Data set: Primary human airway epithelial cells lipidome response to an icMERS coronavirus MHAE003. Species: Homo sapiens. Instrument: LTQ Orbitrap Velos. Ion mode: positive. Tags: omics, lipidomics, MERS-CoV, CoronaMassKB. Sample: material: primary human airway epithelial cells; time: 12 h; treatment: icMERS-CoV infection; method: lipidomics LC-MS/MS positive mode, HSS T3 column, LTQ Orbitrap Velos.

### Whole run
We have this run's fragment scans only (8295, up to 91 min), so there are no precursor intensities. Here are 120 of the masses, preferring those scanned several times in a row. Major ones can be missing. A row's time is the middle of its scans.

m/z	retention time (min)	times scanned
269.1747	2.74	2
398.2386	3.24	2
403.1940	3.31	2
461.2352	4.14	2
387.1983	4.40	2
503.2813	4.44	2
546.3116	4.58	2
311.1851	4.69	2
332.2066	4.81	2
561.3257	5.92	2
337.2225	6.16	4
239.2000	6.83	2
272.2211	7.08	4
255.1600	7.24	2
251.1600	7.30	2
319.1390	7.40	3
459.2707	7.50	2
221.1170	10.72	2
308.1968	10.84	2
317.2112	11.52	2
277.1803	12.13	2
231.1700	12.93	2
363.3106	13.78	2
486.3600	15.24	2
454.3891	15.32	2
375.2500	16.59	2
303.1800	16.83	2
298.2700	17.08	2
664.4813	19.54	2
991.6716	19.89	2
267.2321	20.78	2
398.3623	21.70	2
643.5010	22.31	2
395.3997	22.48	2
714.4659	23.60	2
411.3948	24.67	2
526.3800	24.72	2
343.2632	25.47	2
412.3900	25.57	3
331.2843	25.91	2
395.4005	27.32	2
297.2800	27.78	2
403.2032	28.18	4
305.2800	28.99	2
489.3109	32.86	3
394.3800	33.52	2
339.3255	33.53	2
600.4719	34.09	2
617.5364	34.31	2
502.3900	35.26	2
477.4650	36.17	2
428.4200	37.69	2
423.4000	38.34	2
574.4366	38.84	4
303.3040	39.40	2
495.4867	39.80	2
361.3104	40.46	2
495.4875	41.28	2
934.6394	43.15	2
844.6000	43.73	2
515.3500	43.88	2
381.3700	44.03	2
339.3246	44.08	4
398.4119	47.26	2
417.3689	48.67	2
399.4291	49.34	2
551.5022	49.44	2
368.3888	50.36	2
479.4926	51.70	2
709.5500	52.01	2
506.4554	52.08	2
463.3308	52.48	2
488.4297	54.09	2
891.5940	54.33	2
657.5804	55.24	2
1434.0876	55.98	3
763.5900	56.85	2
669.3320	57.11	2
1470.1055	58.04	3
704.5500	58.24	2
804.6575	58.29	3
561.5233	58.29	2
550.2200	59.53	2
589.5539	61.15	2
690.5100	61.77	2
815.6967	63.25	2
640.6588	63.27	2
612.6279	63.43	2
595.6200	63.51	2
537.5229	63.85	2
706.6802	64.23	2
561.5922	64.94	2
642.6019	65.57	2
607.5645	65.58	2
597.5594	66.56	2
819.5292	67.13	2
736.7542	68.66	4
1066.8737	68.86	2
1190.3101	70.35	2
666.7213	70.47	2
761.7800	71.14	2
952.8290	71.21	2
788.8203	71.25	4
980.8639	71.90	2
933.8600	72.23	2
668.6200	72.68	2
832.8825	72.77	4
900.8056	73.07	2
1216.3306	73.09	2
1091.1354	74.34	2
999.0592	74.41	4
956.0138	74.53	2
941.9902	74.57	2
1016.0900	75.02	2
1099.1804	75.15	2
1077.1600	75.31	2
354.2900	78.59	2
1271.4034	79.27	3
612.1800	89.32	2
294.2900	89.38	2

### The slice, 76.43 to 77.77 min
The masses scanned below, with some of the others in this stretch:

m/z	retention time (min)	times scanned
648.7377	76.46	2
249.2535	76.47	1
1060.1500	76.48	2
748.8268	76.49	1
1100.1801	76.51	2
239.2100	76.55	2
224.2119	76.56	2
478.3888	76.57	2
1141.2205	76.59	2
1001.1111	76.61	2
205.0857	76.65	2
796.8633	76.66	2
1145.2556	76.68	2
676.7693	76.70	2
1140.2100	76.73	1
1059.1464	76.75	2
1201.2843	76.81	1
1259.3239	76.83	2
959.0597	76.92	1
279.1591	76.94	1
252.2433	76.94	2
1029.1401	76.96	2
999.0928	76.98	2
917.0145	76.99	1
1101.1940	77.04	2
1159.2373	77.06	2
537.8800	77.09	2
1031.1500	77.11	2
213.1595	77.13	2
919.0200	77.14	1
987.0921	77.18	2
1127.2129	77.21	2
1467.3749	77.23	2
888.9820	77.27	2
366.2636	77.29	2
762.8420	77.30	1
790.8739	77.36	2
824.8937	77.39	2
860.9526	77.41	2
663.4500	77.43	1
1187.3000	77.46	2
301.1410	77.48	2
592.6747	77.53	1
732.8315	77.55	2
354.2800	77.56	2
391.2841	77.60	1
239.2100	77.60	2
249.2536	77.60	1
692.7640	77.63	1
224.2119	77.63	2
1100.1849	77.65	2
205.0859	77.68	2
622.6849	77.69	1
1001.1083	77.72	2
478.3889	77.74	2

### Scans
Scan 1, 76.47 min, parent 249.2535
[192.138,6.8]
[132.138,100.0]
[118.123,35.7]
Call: Small ions: 132.138 C7H18NO+, 118.123 C6H16NO+.

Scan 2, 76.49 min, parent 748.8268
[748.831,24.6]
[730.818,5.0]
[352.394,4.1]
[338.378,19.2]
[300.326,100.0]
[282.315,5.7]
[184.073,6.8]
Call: Ranked ion formulas (unconfirmed): C51H106NO+, score 0.88. If C51H106NO+: fragments: 730.818 C51H104N+, 352.394 C24H50N+, 338.378 C23H48N+, 300.326 C19H42NO+, 282.315 C19H40N+.

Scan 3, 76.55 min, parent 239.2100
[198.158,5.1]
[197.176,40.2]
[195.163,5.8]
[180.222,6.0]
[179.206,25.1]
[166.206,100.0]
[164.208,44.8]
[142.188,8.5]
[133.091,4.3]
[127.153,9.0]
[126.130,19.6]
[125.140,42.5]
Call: The ion is C14H27N2O+. A better scan would help confirm this. Some main peaks are unassigned, so the spectrum may be mixed.

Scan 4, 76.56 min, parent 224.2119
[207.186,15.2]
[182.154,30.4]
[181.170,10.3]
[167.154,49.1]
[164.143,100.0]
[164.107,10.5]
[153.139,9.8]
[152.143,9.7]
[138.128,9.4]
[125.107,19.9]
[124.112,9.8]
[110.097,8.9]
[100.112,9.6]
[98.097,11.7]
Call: Ion C13H26N3+, likely [M+H]+ of C13H25N3; structure open.
Chance of each structure for C13H25N3 [M+H]+:
CC(C)C1N2CC3(C)CN1CC(C)(C2)C3N: 11%
not listed: 89%
Annotated peaks:
207.186 = C13H23N2+ (loss of NH3)
181.170 = C11H21N2+ (loss of C2H5N)
167.154 = C10H19N2+ (loss of C3H7N)
164.143 = C11H18N+ (loss of C2H8N2)
153.139 = C9H17N2+ (loss of C4H9N)
152.143 = C10H18N+ (loss of C3H8N2)
138.128 = C9H16N+ (loss of C4H10N2)
125.107 = C7H13N2+ (loss of C6H13N)
124.112 = C8H14N+ (loss of C5H12N2)
110.097 = C7H12N+ (loss of C6H14N2)
100.112 = C6H14N+ (loss of C7H12N2)
98.097 = C6H12N+ (loss of C7H14N2)

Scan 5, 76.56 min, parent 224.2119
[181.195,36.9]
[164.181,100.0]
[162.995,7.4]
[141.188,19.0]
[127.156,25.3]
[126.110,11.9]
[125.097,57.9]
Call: The ion is C13H26N3+. A better scan would help confirm this. Some main peaks are unassigned, so the spectrum may be mixed.

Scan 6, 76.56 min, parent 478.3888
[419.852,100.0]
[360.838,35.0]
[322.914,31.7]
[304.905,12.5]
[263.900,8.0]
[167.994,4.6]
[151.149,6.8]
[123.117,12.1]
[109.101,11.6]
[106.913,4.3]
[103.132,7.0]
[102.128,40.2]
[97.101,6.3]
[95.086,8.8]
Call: Small ions: 151.149 C11H19+, 123.117 C9H15+, 109.101 C8H13+, 102.128 C6H16N+, 97.101 C7H13+, 95.086 C7H11+.

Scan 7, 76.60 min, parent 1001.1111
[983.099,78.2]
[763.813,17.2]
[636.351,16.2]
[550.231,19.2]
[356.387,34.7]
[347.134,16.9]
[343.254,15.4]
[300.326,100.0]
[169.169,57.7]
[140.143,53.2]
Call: Losses from the precursor: H2O to 983.099. Small ions: 169.169 C10H21N2+, 140.143 C9H18N+.

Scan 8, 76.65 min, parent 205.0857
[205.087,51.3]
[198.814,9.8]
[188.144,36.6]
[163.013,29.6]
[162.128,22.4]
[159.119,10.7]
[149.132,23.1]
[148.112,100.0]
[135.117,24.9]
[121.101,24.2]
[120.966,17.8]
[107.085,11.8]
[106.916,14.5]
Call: Small ions: 121.101 C9H13+, 107.085 C8H11+.

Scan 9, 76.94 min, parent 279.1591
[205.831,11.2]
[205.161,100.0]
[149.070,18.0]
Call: Best ion formula, uncertain: C16H23O4+. Another ion of the same compound would help confirm this. Some main peaks are unassigned, so the spectrum may be mixed.

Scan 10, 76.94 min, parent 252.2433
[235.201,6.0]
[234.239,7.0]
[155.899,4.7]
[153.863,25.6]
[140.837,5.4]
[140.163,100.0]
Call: The ion is C15H30N3+. A better scan would help confirm this. Some main peaks are unassigned, so the spectrum may be mixed.

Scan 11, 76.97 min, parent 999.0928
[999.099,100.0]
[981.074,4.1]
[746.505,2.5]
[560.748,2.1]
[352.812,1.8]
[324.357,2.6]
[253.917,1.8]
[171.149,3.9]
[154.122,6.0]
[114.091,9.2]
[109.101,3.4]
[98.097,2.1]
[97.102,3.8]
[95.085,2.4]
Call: Small ions: 109.101 C8H13+, 98.097 C6H12N+, 97.102 C7H13+, 95.085 C7H11+.

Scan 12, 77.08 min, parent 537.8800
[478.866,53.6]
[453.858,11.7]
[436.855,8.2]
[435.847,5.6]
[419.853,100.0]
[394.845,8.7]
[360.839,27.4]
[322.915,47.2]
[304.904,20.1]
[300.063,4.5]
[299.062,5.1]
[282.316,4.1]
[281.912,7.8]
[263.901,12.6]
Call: Likely inorganic or metal-containing ion.

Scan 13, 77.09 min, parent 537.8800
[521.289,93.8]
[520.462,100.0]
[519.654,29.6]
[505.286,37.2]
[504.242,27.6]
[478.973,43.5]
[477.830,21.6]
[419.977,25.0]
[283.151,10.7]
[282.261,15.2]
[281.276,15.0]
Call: Likely inorganic or metal-containing ion. A better scan would help confirm this.

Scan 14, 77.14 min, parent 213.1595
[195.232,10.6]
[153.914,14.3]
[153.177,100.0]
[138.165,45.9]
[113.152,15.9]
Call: The ion is C11H21N2O2+. A better scan would help confirm this. Some main peaks are unassigned, so the spectrum may be mixed.

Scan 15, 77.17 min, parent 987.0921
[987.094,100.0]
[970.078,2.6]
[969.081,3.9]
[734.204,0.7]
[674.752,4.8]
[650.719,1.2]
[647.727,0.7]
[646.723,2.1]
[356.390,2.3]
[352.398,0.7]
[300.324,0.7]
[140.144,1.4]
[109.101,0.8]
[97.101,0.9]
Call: Losses from the precursor: H2O to 969.081. Small ions: 140.144 C9H18N+, 109.101 C8H13+, 97.101 C7H13+.

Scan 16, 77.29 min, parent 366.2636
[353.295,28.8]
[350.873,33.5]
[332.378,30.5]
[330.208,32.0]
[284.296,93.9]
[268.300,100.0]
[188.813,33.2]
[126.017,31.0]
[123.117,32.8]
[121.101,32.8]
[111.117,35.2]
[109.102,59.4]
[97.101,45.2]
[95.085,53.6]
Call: Best ion formula, uncertain: C21H36NO4+.

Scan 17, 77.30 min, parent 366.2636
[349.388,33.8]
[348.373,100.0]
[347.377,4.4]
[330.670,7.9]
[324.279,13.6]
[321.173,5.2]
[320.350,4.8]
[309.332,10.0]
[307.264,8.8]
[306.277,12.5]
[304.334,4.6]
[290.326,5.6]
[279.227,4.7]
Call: Best ion formula, uncertain: C21H36NO4+. A better scan would help confirm this. Some main peaks are unassigned, so the spectrum may be mixed.

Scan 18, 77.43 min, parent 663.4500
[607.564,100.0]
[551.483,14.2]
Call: Best ion formula, uncertain: C42H64O4P+. A better scan would help confirm this.

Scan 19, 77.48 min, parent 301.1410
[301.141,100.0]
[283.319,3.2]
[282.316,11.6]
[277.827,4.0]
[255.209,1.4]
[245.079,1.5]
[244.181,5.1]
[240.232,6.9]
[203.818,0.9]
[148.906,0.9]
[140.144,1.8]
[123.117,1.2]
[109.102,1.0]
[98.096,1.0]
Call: Losses from the precursor: C4H8 to 245.079. Small ions: 140.144 C9H18N+, 123.117 C9H15+, 109.102 C8H13+, 98.096 C6H12N+.

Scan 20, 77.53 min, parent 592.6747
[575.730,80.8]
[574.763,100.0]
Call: Best ion formula, uncertain: C41H86N+. A better scan would help confirm this.

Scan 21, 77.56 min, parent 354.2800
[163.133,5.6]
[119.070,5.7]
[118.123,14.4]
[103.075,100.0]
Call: Small ions: 163.133 C8H19O3+, 119.070 C5H11O3+, 118.123 C6H16NO+.

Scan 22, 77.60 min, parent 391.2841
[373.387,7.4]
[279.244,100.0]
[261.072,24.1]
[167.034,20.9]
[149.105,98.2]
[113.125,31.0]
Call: Best ion formula, uncertain: C24H39O4+. A better scan would help confirm this. Some main peaks are unassigned, so the spectrum may be mixed.

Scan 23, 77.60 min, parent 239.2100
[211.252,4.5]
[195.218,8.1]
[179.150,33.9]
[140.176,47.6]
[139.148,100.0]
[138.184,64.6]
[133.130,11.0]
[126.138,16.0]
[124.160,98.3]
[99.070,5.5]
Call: The ion is C14H27N2O+. A better scan would help confirm this. Some main peaks are unassigned, so the spectrum may be mixed.

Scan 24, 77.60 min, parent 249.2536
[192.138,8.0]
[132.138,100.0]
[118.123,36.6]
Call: Small ions: 132.138 C7H18NO+, 118.123 C6H16NO+.

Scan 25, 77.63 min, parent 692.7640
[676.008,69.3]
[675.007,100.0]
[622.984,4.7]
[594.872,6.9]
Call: Likely inorganic or metal-containing ion. A better scan would help confirm this.

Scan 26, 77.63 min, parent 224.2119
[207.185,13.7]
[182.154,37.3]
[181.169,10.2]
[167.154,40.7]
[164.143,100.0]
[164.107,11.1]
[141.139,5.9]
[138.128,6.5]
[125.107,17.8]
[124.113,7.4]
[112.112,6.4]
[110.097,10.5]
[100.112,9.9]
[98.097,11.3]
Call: Ion C13H26N3+, likely [M+H]+ of C13H25N3; structure open.
Chance of each structure for C13H25N3 [M+H]+:
CC(C)C1N2CC3(C)CN1CC(C)(C2)C3N: 11%
not listed: 89%
Annotated peaks:
207.185 = C13H23N2+ (loss of NH3)
181.169 = C11H21N2+ (loss of C2H5N)
167.154 = C10H19N2+ (loss of C3H7N)
164.143 = C11H18N+ (loss of C2H8N2)
141.139 = C8H17N2+ (loss of C5H9N)
138.128 = C9H16N+ (loss of C4H10N2)
125.107 = C7H13N2+ (loss of C6H13N)
124.113 = C8H14N+ (loss of C5H12N2)
112.112 = C7H14N+ (loss of C6H12N2)
110.097 = C7H12N+ (loss of C6H14N2)
100.112 = C6H14N+ (loss of C7H12N2)
98.097 = C6H12N+ (loss of C7H14N2)

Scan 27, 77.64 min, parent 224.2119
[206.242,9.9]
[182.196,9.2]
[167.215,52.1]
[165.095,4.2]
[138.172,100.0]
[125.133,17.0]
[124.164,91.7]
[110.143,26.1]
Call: The ion is C13H26N3+. A better scan would help confirm this. Some main peaks are unassigned, so the spectrum may be mixed.

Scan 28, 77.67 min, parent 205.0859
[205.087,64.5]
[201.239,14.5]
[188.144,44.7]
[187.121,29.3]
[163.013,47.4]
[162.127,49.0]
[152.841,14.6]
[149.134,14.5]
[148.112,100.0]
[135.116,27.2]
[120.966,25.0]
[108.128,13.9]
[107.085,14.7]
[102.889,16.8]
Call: Best ion formula, uncertain: C12H13O3+. A better scan would help confirm this.

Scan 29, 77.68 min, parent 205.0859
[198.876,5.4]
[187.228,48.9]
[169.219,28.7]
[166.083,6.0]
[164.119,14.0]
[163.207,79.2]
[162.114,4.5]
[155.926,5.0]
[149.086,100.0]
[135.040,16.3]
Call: Best ion formula, uncertain: C12H13O3+. A better scan would help confirm this. Some main peaks are unassigned, so the spectrum may be mixed.

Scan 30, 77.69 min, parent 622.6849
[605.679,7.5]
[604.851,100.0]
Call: Best ion formula, uncertain: C42H88NO+. A better scan would help confirm this.

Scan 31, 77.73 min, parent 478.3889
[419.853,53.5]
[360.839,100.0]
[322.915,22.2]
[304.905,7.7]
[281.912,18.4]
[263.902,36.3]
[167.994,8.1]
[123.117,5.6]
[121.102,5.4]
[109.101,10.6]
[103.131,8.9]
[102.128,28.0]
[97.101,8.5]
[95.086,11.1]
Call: Small ions: 123.117 C9H15+, 121.102 C9H13+, 109.101 C8H13+, 102.128 C6H16N+, 97.101 C7H13+, 95.086 C7H11+.

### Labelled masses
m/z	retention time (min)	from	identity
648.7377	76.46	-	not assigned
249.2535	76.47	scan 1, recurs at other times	not assigned (perhaps background, or a peak's tail)
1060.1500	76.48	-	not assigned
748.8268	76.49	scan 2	not assigned
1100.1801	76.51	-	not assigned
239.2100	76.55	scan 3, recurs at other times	probably C14H27N2O+ (the spectrum may be mixed) (perhaps background, or a peak's tail)
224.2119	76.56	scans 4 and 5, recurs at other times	probably C13H25N3 [M+H]+ (perhaps background, or a peak's tail)
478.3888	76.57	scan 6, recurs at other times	not assigned (perhaps background, or a peak's tail)
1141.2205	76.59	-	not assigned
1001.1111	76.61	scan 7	not assigned
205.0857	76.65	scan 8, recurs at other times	not assigned (perhaps background, or a peak's tail)
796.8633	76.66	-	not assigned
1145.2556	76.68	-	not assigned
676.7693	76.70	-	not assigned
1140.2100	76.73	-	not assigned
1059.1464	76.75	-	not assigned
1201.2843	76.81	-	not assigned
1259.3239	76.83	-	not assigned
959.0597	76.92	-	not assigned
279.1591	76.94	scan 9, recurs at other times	tentatively C16H23O4+ (the spectrum may be mixed) (perhaps background, or a peak's tail)
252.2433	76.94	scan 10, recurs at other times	probably C15H30N3+ (the spectrum may be mixed) (perhaps background, or a peak's tail)
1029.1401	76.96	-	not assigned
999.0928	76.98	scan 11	not assigned
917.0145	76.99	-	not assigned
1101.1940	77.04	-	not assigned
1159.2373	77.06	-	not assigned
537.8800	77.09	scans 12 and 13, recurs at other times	probably an inorganic or metal-containing ion (perhaps background, or a peak's tail)
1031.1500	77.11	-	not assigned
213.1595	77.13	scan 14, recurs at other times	probably C11H21N2O2+ (the spectrum may be mixed) (perhaps background, or a peak's tail)
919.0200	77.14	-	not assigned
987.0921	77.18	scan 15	not assigned
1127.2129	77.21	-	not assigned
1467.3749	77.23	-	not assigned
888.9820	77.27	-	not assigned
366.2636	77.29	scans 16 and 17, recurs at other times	tentatively C21H36NO4+ (perhaps background, or a peak's tail)
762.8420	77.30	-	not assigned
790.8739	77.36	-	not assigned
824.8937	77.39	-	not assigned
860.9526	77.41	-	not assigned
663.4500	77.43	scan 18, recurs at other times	tentatively C42H64O4P+ (perhaps background, or a peak's tail)
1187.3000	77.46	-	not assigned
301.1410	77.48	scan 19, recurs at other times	not assigned (perhaps background, or a peak's tail)
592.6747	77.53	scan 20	tentatively C41H86N+
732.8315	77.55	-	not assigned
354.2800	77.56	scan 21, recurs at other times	not assigned (perhaps background, or a peak's tail)
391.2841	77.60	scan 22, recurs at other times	tentatively C24H39O4+ (the spectrum may be mixed) (perhaps background, or a peak's tail)
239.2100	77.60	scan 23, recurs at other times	probably C14H27N2O+ (the spectrum may be mixed) (perhaps background, or a peak's tail)
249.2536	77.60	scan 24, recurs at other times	not assigned (perhaps background, or a peak's tail)
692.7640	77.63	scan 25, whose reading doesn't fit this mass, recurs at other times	not assigned (perhaps background, or a peak's tail)
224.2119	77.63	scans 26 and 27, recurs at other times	probably C13H25N3 [M+H]+ (perhaps background, or a peak's tail)
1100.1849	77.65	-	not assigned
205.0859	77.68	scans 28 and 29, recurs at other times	tentatively C12H13O3+ (perhaps background, or a peak's tail)
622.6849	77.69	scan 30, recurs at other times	tentatively C42H88NO+ (perhaps background, or a peak's tail)
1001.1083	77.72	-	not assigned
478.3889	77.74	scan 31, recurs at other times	not assigned (perhaps background, or a peak's tail)